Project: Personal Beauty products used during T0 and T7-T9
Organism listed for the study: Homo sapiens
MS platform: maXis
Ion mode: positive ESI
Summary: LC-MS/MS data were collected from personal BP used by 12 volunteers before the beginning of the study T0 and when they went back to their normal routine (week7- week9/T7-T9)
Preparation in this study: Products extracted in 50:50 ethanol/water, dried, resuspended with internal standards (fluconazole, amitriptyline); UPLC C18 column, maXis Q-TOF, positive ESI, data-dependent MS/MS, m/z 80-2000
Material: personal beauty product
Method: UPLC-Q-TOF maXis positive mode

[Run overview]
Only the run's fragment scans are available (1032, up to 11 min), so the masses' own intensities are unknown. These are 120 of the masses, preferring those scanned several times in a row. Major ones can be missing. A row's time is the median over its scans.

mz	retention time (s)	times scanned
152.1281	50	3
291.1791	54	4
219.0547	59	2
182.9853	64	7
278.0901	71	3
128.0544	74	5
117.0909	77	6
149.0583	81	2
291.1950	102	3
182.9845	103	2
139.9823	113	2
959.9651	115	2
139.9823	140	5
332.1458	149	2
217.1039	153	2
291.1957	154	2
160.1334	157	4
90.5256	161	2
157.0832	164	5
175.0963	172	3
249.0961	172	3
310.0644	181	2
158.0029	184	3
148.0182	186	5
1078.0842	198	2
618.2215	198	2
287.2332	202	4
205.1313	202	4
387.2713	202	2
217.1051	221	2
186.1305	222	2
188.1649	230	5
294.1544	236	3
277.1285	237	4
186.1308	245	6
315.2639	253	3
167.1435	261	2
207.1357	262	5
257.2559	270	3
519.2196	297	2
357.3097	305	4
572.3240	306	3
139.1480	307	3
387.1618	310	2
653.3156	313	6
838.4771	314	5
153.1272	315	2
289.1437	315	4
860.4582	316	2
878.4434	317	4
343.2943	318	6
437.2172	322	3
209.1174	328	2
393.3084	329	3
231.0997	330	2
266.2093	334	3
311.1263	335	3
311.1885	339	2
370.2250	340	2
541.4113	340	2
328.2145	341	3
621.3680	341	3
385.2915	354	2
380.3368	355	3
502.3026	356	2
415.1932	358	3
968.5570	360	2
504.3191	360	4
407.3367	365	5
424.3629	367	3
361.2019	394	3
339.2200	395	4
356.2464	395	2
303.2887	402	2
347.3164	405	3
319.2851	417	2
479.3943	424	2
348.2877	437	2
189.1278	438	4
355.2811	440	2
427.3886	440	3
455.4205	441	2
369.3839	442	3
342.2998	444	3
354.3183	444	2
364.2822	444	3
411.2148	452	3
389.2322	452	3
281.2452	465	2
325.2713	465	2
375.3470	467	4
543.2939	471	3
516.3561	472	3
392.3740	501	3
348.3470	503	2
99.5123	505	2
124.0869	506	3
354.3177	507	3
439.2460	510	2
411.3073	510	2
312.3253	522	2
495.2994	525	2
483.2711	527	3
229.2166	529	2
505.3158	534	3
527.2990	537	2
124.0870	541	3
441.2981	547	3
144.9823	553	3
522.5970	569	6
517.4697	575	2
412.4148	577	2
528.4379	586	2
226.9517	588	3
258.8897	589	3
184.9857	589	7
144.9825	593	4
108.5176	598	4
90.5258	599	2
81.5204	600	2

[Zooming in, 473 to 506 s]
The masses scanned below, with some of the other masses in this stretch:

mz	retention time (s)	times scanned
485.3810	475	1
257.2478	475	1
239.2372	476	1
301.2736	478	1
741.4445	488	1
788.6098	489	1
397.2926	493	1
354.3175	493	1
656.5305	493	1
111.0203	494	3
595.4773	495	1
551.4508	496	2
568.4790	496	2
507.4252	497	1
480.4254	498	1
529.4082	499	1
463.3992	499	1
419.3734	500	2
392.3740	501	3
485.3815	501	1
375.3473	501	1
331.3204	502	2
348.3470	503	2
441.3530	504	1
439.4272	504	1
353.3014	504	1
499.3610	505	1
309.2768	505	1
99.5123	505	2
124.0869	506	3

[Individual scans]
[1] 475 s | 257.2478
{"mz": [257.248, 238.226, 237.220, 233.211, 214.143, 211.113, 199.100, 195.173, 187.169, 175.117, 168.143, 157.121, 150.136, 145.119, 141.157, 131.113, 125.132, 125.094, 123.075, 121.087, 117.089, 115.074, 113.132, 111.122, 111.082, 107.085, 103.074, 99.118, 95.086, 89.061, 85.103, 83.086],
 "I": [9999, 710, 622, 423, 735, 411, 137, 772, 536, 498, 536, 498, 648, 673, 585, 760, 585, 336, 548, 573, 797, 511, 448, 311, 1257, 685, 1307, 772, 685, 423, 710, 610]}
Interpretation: The ion is C16H33O2+.

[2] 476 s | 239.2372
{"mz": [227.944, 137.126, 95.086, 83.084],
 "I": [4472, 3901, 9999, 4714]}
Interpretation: Ion formula probably C16H31O+. May be an in-source fragment.

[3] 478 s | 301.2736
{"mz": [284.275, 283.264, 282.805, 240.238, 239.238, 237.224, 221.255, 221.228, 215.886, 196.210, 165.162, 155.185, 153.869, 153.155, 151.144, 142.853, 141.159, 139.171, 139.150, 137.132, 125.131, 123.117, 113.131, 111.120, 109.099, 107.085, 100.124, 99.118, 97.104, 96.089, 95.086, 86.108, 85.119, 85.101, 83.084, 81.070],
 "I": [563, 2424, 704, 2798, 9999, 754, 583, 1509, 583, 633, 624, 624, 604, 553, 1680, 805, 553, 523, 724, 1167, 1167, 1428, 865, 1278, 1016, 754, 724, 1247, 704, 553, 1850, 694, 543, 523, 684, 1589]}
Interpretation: Mass differences fit H2O to 283.264. Tentatively 2-Hydroxyethyl palmitate, CCCCCCCCCCCCCCCC(=O)OCCO or a related isomer (C18H36O3, [M+H]+).

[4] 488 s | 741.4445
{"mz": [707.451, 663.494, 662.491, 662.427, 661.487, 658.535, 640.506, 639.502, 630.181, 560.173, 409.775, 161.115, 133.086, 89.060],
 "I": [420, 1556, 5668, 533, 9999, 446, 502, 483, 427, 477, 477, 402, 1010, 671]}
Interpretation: Mass differences fit SO3 to 661.487. Fragments with one fitting formula: 89.060 C4H9O2+.

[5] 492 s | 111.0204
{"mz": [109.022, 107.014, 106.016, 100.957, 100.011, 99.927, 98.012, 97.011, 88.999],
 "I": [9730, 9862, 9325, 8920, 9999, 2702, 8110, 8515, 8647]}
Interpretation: Ion formula probably C2H8O3P+. This scan alone may not settle the call. Much of the strong signal is not assigned to this ion.

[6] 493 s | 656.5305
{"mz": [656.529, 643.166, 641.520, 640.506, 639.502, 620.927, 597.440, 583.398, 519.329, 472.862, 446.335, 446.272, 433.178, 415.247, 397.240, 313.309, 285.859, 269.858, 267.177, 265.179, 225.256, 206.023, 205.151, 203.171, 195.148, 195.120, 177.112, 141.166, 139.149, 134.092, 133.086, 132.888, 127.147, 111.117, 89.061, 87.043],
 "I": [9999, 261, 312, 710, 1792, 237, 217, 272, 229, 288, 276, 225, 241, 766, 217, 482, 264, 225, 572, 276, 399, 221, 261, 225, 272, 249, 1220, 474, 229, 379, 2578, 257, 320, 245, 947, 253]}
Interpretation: Mass differences fit NH3 to 639.502. Tentatively CCCCCCCCCCCCCCCCOCCOCCOCCOCCOCCOCCOCCOCCOCCO or a related isomer (C34H70O10, [M+NH4]+). Class: Organooxygen compounds.

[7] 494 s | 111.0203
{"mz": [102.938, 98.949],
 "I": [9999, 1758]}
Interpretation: Ion formula probably C2H8O3P+. This scan alone may not settle the call. Much of the strong signal is not assigned to this ion.

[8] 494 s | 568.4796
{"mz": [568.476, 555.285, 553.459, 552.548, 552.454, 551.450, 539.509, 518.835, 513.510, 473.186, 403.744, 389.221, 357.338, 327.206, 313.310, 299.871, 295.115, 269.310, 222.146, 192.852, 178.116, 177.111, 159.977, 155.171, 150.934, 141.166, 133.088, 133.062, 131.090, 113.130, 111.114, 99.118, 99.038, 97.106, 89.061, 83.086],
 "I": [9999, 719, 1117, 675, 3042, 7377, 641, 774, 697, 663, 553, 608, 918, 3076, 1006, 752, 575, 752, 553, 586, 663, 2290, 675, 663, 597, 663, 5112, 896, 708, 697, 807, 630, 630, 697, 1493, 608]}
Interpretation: Mass differences fit NH3 to 551.450. Ion formula probably C30H66NO8+.

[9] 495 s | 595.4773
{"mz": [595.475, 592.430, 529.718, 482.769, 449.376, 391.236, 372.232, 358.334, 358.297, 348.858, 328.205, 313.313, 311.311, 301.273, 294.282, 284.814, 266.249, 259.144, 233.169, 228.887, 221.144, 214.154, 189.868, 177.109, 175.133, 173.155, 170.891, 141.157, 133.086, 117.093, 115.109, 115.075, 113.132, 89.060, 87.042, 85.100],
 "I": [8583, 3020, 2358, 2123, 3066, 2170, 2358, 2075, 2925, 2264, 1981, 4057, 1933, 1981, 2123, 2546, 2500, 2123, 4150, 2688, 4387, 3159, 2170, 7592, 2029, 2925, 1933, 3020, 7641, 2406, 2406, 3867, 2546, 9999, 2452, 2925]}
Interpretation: Ion formula probably C32H67O9+. Much of the strong signal is not assigned to this ion.

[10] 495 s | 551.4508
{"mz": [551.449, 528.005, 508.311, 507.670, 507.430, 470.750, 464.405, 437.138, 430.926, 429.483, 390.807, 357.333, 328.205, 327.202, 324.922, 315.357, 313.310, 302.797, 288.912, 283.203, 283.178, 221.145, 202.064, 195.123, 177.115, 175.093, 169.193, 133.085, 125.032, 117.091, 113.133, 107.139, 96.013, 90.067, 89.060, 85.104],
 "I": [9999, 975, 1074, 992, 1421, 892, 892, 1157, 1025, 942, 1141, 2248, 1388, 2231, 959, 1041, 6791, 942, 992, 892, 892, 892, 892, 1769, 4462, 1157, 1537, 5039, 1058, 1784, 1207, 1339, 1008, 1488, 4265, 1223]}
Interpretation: Ion formula probably C30H63O8+.

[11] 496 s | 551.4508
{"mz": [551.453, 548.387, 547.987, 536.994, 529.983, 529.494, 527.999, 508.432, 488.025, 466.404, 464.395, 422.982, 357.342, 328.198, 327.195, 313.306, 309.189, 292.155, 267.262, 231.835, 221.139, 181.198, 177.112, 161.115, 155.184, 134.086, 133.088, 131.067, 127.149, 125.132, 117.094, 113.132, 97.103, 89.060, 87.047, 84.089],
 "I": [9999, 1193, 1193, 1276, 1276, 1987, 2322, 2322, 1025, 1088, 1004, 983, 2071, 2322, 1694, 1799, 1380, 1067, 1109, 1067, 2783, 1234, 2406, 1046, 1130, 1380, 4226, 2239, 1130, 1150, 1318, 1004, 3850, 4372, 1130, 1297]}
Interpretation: Ion formula probably C30H63O8+. Much of the strong signal is not assigned to this ion.

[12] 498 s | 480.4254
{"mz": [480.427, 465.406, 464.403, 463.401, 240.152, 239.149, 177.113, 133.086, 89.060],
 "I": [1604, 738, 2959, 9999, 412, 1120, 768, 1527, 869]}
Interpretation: C26H58NO6+; most likely C26H54O6 as [M+NH4]+. No structure assigned.
Structure candidates for C26H54O6 [M+NH4]+, most likely first:
2-[2-[2-[2-(2-hexadecoxyethoxy)ethoxy]ethoxy]ethoxy]ethanol, CCCCCCCCCCCCCCCCOCCOCCOCCOCCOCCO, p=0.46
not listed, p=0.54

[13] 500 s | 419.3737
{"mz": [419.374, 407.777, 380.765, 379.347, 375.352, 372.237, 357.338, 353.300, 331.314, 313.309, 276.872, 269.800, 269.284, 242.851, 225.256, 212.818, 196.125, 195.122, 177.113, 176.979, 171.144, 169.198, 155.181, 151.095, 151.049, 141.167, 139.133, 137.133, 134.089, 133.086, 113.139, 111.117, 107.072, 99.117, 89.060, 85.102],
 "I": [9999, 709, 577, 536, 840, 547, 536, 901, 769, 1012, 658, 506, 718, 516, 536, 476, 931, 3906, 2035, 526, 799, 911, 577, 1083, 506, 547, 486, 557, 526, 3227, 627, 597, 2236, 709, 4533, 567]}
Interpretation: C24H51O5+; most likely C24H50O5 as [M+H]+. No structure assigned. This scan alone may not settle the call.
Structure candidates for C24H50O5 [M+H]+, most likely first:
2-[2-[2-(2-hexadecoxyethoxy)ethoxy]ethoxy]ethanol, CCCCCCCCCCCCCCCCOCCOCCOCCOCCO, p=0.28
1-[2-[2-[2-(2-hexoxyethoxy)ethoxy]ethoxy]ethoxy]decane, CCCCCCCCCCOCCOCCOCCOCCOCCCCCC, p=0.04
1-[2-[2-[2-(2-octoxyethoxy)ethoxy]ethoxy]ethoxy]octane, CCCCCCCCOCCOCCOCCOCCOCCCCCCCC, p=0.03
1-[2-[2-(2-hydroxyethoxy)ethoxy]ethoxy]octadecan-2-ol, CCCCCCCCCCCCCCCCC(O)COCCOCCOCCO, p=0.03
not listed, p=0.62

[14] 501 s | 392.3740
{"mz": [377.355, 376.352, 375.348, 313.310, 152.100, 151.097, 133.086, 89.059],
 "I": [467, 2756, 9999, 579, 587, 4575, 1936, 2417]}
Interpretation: Mass differences fit NH3 to 375.348. C22H50NO4+; most likely C22H46O4 as [M+NH4]+. No structure assigned.
Structure candidates for C22H46O4 [M+NH4]+, most likely first:
2-[2-(2-hexadecoxyethoxy)ethoxy]ethanol, CCCCCCCCCCCCCCCCOCCOCCOCCO, p=0.46
not listed, p=0.54

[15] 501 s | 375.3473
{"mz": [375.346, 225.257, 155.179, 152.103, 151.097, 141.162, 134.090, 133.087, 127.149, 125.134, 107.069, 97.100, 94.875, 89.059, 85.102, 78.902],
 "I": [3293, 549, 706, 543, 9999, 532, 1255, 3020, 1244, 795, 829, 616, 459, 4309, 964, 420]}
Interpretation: Appears at about the same time as scan 14, and the two masses fit one molecule, C22H46O4, as [M+NH4]+ there and [M+H]+ here. So this ion is probably C22H47O4+.

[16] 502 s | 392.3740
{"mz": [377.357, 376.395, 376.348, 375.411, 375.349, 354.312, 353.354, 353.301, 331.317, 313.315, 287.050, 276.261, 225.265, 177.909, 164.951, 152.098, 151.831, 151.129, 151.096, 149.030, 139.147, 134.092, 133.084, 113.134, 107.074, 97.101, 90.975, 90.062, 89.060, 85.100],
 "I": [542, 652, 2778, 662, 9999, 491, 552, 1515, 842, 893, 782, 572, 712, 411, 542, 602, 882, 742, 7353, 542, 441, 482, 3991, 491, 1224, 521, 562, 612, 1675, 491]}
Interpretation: C22H50NO4+; most likely C22H46O4 as [M+NH4]+. No structure assigned. This scan alone may not settle the call.
Structure candidates for C22H46O4 [M+NH4]+, most likely first:
2-[2-(2-hexadecoxyethoxy)ethoxy]ethanol, CCCCCCCCCCCCCCCCOCCOCCOCCO, p=0.37
not listed, p=0.63

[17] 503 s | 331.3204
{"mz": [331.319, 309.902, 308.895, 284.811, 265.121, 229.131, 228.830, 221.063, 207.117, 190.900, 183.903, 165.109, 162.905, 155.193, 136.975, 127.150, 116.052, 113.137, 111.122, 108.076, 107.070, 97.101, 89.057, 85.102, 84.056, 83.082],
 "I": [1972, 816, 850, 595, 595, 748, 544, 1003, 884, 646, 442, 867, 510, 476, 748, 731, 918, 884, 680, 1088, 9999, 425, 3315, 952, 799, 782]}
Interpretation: Ion formula probably C20H43O3+. This ion alone may not settle the call.

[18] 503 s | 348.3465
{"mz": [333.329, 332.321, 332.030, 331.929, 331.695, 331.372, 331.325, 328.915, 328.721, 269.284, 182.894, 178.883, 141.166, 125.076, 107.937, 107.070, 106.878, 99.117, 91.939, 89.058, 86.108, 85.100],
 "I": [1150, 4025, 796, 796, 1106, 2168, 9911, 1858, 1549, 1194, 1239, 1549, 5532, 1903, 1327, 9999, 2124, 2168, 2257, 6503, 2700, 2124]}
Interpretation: The ion is C20H46NO3+. This scan alone may not settle the call.

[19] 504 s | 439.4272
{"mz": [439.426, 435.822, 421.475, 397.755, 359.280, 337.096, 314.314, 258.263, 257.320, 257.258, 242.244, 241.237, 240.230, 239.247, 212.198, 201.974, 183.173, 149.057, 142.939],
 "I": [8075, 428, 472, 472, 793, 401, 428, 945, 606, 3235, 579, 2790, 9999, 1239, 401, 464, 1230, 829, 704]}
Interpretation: Ranked ion formulas (unconfirmed): C27H55N2O2+ 0.25.

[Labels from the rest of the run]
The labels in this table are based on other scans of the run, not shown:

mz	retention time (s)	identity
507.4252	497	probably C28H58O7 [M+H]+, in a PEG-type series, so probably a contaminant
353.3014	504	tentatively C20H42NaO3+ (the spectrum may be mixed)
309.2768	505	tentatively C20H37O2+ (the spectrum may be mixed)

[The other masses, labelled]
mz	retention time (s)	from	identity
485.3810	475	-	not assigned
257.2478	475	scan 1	probably C16H33O2+
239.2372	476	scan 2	tentatively C16H31O+
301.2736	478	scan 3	tentatively 2-Hydroxyethyl palmitate or an isomer, C18H36O3 [M+H]+
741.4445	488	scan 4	not assigned
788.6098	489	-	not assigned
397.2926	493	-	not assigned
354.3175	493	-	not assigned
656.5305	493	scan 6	tentatively CCCCCCCCCCCCCCCCOCCOCCOCCOCCOCCOCCOCCOCCOCCO or an isomer, C34H70O10 [M+NH4]+, usually a lab contaminant
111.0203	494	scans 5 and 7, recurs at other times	tentatively C2H8O3P+ (the spectrum may be mixed) (perhaps background, or a peak's tail)
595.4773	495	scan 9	tentatively C32H67O9+ (the spectrum may be mixed), in a PEG-type series, so probably a contaminant
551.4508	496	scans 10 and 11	tentatively C30H63O8+, in a PEG-type series, so probably a contaminant
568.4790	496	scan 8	tentatively C30H66NO8+
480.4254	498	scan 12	probably C26H54O6 [M+NH4]+
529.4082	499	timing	probably [M+Na]+ of the molecule that gives 507.4252 (C28H58O7), in a PEG-type series, so probably a contaminant
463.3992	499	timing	probably [M+H]+ of the molecule that gives 480.4254 (C26H54O6)
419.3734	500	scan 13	probably C24H50O5 [M+H]+, in a PEG-type series, so probably a contaminant
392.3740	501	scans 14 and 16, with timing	probably [M+NH4]+ of the molecule that gives 375.3473 (C22H46O4), in a PEG-type series, so probably a contaminant
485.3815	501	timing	probably [M+Na]+ of the molecule that gives 480.4254 (C26H54O6)
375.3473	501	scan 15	probably C22H46O4 [M+H]+, in a PEG-type series, so probably a contaminant
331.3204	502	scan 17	tentatively C20H43O3+, in a PEG-type series, so probably a contaminant
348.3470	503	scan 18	probably C20H46NO3+
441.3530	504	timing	probably [M+Na]+ of the molecule that gives 419.3734 (C24H50O5), in a PEG-type series, so probably a contaminant
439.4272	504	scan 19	not assigned
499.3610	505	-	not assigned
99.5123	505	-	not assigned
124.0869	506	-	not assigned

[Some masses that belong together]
- At 497 s, 2 masses probably come from one molecule, C28H58O7, in a PEG-type series, so probably a contaminant: 507.4252 [M+H]+ and 529.4082 [M+Na]+.
- At 498 s, 3 masses probably come from one molecule, C26H54O6: 480.4254 [M+NH4]+, 463.3992 [M+H]+ and 485.3815 [M+Na]+.
- At 500 s, 2 masses probably come from one molecule, C24H50O5, in a PEG-type series, so probably a contaminant: 419.3734 [M+H]+ and 441.3530 [M+Na]+.
- At 501 s, 2 masses probably come from one molecule, C22H46O4, in a PEG-type series, so probably a contaminant: 375.3473 [M+H]+ and 392.3740 [M+NH4]+.